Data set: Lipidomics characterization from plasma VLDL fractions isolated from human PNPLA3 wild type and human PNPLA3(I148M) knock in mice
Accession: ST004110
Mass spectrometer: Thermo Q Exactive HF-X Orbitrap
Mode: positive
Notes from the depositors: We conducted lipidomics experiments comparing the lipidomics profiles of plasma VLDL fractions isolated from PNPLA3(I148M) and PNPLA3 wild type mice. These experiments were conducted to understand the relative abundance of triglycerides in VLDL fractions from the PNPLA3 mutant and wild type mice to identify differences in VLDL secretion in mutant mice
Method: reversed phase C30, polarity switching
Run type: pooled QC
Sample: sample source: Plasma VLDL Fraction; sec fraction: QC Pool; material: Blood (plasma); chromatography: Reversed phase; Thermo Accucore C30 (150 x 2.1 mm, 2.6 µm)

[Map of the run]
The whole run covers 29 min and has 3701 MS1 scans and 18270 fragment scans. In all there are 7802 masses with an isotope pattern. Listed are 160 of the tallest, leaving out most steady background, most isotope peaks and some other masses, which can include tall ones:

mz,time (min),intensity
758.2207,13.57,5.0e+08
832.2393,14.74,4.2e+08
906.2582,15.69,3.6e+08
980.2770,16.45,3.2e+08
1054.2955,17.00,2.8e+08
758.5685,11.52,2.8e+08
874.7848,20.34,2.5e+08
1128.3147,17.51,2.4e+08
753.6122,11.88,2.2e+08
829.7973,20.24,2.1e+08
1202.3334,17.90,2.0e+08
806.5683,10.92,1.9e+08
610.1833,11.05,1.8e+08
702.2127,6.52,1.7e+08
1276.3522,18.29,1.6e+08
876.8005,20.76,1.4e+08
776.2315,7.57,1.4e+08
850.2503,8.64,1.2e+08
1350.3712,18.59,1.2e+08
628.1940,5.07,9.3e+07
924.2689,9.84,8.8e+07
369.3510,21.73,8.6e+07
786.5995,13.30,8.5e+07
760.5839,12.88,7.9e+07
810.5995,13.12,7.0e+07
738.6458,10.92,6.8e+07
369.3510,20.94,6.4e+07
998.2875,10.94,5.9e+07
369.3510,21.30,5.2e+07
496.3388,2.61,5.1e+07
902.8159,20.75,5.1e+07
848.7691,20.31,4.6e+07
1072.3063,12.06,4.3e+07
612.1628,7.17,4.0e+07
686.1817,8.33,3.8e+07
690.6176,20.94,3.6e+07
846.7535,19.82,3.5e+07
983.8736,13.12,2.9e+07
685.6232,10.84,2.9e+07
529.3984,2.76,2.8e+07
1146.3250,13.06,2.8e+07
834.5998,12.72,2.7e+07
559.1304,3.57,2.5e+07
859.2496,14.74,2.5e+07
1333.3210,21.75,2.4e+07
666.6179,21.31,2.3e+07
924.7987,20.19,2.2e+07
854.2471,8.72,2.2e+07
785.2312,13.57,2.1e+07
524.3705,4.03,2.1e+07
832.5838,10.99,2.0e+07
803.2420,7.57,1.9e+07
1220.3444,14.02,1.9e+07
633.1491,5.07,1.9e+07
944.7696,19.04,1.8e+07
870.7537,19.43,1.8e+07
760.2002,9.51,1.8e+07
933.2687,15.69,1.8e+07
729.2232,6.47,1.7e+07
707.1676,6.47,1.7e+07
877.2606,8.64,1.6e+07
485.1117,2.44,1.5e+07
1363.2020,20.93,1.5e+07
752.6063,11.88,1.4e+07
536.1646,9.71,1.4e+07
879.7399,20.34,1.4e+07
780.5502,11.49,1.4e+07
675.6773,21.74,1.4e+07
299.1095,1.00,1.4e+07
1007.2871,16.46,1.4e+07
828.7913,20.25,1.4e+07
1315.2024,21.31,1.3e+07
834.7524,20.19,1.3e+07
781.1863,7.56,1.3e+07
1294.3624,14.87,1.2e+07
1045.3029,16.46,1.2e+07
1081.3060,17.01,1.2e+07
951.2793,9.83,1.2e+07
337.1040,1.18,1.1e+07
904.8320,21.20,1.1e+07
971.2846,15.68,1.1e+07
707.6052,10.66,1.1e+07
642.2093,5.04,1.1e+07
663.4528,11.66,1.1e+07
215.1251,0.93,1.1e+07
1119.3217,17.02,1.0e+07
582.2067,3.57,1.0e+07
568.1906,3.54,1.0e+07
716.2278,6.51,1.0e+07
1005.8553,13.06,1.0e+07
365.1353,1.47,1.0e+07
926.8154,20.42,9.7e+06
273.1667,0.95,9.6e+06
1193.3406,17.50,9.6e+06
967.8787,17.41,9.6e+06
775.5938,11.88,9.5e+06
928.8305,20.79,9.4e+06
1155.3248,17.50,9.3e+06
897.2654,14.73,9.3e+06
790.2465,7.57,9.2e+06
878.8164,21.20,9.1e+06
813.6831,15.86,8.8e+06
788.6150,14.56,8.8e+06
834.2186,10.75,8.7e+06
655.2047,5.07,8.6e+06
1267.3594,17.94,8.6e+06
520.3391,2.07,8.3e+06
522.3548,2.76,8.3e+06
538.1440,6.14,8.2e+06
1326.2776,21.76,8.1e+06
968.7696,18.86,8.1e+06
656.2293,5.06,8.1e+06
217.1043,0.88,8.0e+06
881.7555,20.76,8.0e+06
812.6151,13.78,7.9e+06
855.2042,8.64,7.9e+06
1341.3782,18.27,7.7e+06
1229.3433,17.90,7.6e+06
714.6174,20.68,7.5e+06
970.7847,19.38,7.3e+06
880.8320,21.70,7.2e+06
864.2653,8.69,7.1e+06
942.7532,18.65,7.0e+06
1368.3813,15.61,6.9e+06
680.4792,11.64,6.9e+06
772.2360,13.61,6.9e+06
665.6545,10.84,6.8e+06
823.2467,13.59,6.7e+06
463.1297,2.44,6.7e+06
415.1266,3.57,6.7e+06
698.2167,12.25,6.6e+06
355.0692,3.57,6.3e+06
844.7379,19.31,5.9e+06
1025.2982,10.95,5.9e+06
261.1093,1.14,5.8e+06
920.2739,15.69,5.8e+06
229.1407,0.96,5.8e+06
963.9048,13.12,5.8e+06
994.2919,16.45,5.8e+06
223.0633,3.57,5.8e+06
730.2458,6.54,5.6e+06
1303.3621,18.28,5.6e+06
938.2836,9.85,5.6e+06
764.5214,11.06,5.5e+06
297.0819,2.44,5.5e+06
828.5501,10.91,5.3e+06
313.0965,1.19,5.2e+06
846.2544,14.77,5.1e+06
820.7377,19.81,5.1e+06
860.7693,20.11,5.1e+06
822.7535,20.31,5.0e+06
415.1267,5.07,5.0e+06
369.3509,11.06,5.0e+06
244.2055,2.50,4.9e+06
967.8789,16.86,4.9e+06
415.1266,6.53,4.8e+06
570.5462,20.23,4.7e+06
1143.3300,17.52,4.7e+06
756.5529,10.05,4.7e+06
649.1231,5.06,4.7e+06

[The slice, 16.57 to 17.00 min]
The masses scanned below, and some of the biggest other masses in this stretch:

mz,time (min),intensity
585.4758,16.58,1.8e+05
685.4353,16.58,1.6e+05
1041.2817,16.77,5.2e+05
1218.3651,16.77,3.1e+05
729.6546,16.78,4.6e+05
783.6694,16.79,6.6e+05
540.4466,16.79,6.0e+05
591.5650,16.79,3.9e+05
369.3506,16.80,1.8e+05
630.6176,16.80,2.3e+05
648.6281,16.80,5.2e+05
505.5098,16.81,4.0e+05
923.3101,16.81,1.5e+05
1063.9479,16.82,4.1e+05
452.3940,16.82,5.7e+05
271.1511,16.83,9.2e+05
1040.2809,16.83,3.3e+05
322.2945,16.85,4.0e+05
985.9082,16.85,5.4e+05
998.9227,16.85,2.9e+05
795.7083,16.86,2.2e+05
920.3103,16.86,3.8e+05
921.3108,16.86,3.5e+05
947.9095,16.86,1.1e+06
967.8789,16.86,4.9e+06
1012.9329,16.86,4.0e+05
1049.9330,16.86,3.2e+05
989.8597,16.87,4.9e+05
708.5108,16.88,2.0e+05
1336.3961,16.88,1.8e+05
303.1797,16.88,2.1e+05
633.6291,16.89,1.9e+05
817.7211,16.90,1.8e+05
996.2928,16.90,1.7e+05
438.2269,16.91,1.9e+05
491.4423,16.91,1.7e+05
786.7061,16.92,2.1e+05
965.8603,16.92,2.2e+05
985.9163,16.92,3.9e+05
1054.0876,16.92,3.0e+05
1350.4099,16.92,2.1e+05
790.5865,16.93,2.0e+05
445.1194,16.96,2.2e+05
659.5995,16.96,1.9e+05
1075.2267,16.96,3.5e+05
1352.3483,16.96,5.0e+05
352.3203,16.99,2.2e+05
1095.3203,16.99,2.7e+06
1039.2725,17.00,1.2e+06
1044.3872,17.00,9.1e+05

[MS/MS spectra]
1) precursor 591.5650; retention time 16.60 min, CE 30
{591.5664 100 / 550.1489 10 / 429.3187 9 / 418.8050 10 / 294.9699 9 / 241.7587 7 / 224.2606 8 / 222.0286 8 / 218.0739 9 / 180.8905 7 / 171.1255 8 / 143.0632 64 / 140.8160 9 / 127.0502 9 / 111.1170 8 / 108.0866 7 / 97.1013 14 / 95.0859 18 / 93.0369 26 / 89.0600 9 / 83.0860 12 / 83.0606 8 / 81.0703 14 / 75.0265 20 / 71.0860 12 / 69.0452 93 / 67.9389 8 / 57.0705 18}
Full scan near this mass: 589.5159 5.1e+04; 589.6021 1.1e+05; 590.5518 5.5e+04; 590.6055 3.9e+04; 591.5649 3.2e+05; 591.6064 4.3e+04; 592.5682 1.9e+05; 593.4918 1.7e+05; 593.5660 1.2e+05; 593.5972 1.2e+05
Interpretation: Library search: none. No formula scored well. Fragments with one fitting formula: 127.0502 C5H7N2O2+, 111.1170 C8H15+, 97.1013 C7H13+, 95.0859 C7H11+, 89.0600 C4H9O2+, 83.0860 C6H11+, 83.0606 C4H7N2+, 81.0703 C6H9+, 71.0860 C5H11+, 69.0452 C3H5N2+.

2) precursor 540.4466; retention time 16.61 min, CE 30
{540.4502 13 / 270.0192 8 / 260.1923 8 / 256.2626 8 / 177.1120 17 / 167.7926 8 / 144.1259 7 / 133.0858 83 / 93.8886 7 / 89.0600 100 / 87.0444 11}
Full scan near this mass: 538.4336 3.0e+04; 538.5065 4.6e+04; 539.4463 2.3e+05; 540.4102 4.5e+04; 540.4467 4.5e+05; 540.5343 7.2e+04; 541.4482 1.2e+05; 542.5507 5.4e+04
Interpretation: [M+NH4]+ of C28H58O8; a weak lead is CCCCCCCCCCCCCCOCCOCCOCCOCCOCCOCCOCCO or something close to it. Confidence 0.52. Likely class: Organooxygen compounds.
Chance of each structure for C28H58O8 [M+NH4]+: CCCCCCCCCCCCCCOCCOCCOCCOCCOCCOCCOCCO (0.34); none of these (0.66)
Assigned peaks: 540.4502 = precursor; 87.0444 = C4H7O2+

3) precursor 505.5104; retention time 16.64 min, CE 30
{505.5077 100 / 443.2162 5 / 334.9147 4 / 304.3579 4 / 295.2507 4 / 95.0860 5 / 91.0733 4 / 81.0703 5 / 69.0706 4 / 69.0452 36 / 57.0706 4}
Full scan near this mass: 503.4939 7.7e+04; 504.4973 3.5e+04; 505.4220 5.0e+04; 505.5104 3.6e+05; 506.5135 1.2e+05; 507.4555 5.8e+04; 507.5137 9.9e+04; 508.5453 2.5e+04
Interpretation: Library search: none. No formula scored well. Fragments with one fitting formula: 95.0860 C7H11+, 81.0703 C6H9+, 69.0452 C3H5N2+.

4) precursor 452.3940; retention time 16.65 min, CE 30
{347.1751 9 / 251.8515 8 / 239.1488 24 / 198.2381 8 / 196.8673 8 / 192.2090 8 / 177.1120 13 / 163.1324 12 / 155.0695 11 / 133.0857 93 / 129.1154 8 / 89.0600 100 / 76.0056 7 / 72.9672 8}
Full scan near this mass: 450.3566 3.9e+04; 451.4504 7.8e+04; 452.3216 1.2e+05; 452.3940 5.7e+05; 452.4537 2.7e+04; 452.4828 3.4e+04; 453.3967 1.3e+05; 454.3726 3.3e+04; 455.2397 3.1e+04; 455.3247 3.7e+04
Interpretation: [M+NH4]+ of C24H50O6; a weak lead is CCCCCCCCCCCCCCOCCOCCOCCOCCOCCO or something close to it. Confidence 0.52.
Chance of each structure for C24H50O6 [M+NH4]+: CCCCCCCCCCCCCCOCCOCCOCCOCCOCCO (0.42); none of these (0.58)
Assigned peaks: 239.1488 = C10H23O6+; 163.1324 = C8H19O3+; 155.0695 = C8H11O3+

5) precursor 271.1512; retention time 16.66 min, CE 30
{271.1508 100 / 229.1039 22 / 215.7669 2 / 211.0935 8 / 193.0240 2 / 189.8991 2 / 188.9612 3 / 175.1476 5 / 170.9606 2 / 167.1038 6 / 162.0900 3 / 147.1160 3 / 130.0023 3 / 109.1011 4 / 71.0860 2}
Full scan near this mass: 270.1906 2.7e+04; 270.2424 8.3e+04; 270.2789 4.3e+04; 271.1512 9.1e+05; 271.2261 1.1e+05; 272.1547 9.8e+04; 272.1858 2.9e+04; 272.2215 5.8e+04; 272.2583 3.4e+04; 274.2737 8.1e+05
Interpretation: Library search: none. No formula scored well. Losses from the precursor: C3H6 to 229.1039. Fragments with one fitting formula: 109.1011 C8H13+, 71.0860 C5H11+.

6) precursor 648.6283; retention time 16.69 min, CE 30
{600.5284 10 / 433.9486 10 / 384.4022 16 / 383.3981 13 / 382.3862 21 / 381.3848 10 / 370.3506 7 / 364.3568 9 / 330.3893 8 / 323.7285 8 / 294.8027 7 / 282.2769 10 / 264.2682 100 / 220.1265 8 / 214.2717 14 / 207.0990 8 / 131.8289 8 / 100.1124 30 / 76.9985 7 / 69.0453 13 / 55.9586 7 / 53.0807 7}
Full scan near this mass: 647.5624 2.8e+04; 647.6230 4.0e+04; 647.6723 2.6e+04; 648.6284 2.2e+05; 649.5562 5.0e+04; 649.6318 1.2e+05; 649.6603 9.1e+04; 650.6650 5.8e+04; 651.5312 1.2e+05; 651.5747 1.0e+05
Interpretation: Probably Cer 42:2;O2, C42H81NO3, as [M+H]+. Confidence 0.74.
Assigned peaks: 364.3568 = C24H46NO+; 264.2682 = C18H34N+; 100.1124 = C6H14N+

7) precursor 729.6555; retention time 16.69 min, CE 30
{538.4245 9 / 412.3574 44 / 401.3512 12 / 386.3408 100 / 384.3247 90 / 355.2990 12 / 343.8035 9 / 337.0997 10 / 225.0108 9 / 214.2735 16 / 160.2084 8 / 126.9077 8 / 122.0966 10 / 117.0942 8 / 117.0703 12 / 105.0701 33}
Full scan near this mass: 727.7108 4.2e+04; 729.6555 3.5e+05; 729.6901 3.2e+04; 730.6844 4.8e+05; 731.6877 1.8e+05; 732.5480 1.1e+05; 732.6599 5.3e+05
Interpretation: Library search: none. No formula scored well. Fragments with one fitting formula: 122.0966 C8H12N+, 117.0703 C9H9+, 105.0701 C8H9+.

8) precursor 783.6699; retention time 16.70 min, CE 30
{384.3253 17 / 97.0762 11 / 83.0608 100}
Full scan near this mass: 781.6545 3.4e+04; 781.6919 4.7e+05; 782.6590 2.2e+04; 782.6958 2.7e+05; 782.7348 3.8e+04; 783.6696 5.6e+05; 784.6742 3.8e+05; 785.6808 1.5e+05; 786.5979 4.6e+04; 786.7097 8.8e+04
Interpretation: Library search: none. No formula scored well. Fragments with one fitting formula: 97.0762 C5H9N2+, 83.0608 C4H7N2+.

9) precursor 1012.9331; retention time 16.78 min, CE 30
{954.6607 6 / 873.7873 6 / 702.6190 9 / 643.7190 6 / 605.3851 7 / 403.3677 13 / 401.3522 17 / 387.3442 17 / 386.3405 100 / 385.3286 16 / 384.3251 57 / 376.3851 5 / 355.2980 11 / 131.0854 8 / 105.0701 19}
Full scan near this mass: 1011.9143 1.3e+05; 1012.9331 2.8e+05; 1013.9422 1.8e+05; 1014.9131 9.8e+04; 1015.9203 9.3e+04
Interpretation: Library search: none. No formula scored well. Fragments with one fitting formula: 131.0854 C10H11+, 105.0701 C8H9+.

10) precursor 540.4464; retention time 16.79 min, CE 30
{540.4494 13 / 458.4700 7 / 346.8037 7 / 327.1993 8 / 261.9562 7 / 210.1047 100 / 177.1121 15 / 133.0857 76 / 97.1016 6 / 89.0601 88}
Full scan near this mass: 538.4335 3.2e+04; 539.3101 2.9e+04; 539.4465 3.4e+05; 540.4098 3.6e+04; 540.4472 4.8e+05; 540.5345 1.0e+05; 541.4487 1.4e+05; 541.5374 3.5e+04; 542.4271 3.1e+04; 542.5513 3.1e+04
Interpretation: Composition C28H62NO8+; not identified further. Confidence 0.99. Likely class: Organooxygen compounds.
Assigned peaks: 540.4494 = precursor; 97.1016 = C7H13+

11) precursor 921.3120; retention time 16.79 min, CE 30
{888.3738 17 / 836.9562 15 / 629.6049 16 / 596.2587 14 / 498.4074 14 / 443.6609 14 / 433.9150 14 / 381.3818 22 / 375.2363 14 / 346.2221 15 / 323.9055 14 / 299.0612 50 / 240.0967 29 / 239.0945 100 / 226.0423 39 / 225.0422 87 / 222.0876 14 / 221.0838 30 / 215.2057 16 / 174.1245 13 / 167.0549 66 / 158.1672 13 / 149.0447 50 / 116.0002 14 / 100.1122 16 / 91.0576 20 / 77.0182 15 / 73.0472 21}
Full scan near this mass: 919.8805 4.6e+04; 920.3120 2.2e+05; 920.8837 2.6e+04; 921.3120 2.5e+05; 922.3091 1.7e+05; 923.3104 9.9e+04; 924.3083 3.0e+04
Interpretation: Likely siloxane background ion. Confidence 0.95.

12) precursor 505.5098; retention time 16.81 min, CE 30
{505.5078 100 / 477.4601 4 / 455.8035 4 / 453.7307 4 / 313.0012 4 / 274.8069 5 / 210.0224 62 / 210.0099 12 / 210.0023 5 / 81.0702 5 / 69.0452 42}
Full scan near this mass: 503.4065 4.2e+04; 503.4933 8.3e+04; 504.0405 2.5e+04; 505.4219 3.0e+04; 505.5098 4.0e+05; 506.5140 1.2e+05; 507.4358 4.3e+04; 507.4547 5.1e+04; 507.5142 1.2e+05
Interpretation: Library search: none. No formula scored well. Fragments with one fitting formula: 81.0702 C6H9+, 69.0452 C3H5N2+.

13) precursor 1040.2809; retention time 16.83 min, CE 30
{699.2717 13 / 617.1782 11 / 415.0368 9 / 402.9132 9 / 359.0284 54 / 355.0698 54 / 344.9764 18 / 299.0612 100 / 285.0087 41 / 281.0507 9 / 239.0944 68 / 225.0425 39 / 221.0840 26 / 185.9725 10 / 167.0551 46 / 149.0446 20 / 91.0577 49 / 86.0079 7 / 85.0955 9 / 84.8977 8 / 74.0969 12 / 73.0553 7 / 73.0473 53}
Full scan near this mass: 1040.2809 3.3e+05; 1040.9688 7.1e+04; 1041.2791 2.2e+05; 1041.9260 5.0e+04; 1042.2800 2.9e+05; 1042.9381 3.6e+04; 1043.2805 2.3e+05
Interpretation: Likely siloxane background ion. Confidence 0.95.

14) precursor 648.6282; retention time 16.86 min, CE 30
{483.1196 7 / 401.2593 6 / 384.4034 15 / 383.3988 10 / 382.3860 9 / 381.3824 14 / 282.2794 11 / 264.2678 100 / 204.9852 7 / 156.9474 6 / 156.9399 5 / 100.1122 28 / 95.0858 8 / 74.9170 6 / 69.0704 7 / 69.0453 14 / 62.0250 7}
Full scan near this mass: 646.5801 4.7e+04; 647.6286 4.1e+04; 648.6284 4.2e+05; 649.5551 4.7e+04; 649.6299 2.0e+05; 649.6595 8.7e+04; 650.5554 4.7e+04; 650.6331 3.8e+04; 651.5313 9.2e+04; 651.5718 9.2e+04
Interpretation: Lipid: Cer 18:1;O2/24:1 (C42H81NO3, [M+H]+).
Assigned peaks: 282.2794 = C18H36NO+; 100.1122 = C6H14N+; 95.0858 = C7H11+; 69.0704 = C5H9+

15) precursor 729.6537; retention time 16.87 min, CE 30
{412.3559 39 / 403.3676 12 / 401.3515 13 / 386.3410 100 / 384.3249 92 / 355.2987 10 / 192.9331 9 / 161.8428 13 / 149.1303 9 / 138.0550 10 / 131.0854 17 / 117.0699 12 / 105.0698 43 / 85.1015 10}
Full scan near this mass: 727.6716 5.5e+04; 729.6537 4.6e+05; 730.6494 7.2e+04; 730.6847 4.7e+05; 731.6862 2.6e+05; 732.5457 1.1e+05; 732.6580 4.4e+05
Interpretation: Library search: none. No formula scored well. Fragments with one fitting formula: 138.0550 C7H8NO2+, 131.0854 C10H11+, 117.0699 C9H9+, 105.0698 C8H9+, 85.1015 C6H13+.

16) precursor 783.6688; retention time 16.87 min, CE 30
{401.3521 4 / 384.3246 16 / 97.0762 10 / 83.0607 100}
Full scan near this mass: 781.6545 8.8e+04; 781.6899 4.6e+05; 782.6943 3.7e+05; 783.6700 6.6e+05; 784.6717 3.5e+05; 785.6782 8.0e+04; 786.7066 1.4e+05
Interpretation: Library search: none. No formula scored well. Fragments with one fitting formula: 97.0762 C5H9N2+, 83.0607 C4H7N2+.

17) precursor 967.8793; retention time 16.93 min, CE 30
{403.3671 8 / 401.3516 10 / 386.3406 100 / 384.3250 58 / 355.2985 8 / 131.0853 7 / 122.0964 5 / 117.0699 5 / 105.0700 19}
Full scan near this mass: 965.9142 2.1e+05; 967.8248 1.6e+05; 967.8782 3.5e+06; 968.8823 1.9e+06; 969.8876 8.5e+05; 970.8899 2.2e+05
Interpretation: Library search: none. No formula scored well. Fragments with one fitting formula: 131.0853 C10H11+, 122.0964 C8H12N+, 105.0700 C8H9+.

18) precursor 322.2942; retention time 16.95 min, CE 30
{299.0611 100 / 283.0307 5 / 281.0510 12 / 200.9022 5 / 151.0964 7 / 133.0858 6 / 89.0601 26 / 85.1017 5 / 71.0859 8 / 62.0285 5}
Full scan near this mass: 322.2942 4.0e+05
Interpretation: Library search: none. No formula scored well. Fragments with one fitting formula: 151.0964 C6H15O4+, 89.0601 C4H9O2+, 85.1017 C6H13+, 71.0859 C5H11+.

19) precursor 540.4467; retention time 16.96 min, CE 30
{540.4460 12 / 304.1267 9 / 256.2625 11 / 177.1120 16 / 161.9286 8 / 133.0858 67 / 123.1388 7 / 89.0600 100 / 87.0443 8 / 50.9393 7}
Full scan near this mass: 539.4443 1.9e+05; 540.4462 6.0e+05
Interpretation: [M+NH4]+ of C28H58O8; a weak lead is CCCCCCCCCCCCCCOCCOCCOCCOCCOCCOCCOCCO or something close to it. Confidence 0.52. Likely class: Organooxygen compounds.
Chance of each structure for C28H58O8 [M+NH4]+: CCCCCCCCCCCCCCOCCOCCOCCOCCOCCOCCOCCO (0.35); none of these (0.65)
Assigned peaks: 540.4460 = precursor; 87.0443 = C4H7O2+

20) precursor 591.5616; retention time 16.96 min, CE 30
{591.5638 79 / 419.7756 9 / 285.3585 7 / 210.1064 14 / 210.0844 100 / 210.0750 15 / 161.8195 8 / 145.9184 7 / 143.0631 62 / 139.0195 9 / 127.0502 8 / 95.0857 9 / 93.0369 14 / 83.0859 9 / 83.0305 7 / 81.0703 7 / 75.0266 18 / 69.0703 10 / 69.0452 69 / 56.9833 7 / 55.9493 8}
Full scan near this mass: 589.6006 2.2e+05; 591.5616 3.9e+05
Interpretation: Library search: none. No formula scored well. Fragments with one fitting formula: 127.0502 C5H7N2O2+, 95.0857 C7H11+, 83.0859 C6H11+, 81.0703 C6H9+, 69.0703 C5H9+, 69.0452 C3H5N2+.

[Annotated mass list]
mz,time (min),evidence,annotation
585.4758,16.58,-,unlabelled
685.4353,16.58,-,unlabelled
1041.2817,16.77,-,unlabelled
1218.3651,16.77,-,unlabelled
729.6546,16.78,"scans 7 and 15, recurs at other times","unlabelled (perhaps background, or a peak's tail)"
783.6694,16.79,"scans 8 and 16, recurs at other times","unlabelled (perhaps background, or a peak's tail)"
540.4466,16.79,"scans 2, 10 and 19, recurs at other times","tentatively CCCCCCCCCCCCCCOCCOCCOCCOCCOCCOCCOCCO or an isomer, C28H58O8 [M+NH4]+, usually a lab contaminant (perhaps background, or a peak's tail)"
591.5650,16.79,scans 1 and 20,unlabelled
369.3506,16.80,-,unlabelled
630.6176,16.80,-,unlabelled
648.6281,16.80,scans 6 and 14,"likely Cer 42:2;O2, C42H81NO3 [M+H]+"
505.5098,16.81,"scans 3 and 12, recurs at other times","unlabelled (perhaps background, or a peak's tail)"
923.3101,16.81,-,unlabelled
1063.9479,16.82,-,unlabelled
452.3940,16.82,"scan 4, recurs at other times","tentatively CCCCCCCCCCCCCCOCCOCCOCCOCCOCCO or an isomer, C24H50O6 [M+NH4]+, usually a lab contaminant (perhaps background, or a peak's tail)"
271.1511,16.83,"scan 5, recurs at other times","unlabelled (perhaps background, or a peak's tail)"
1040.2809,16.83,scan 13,probably a siloxane background ion
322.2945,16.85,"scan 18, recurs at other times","unlabelled (perhaps background, or a peak's tail)"
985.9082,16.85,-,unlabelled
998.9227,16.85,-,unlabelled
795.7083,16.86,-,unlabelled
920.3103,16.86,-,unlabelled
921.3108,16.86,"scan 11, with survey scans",probably an isotope peak of 920.3103
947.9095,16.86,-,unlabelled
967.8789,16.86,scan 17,unlabelled
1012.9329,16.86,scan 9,unlabelled
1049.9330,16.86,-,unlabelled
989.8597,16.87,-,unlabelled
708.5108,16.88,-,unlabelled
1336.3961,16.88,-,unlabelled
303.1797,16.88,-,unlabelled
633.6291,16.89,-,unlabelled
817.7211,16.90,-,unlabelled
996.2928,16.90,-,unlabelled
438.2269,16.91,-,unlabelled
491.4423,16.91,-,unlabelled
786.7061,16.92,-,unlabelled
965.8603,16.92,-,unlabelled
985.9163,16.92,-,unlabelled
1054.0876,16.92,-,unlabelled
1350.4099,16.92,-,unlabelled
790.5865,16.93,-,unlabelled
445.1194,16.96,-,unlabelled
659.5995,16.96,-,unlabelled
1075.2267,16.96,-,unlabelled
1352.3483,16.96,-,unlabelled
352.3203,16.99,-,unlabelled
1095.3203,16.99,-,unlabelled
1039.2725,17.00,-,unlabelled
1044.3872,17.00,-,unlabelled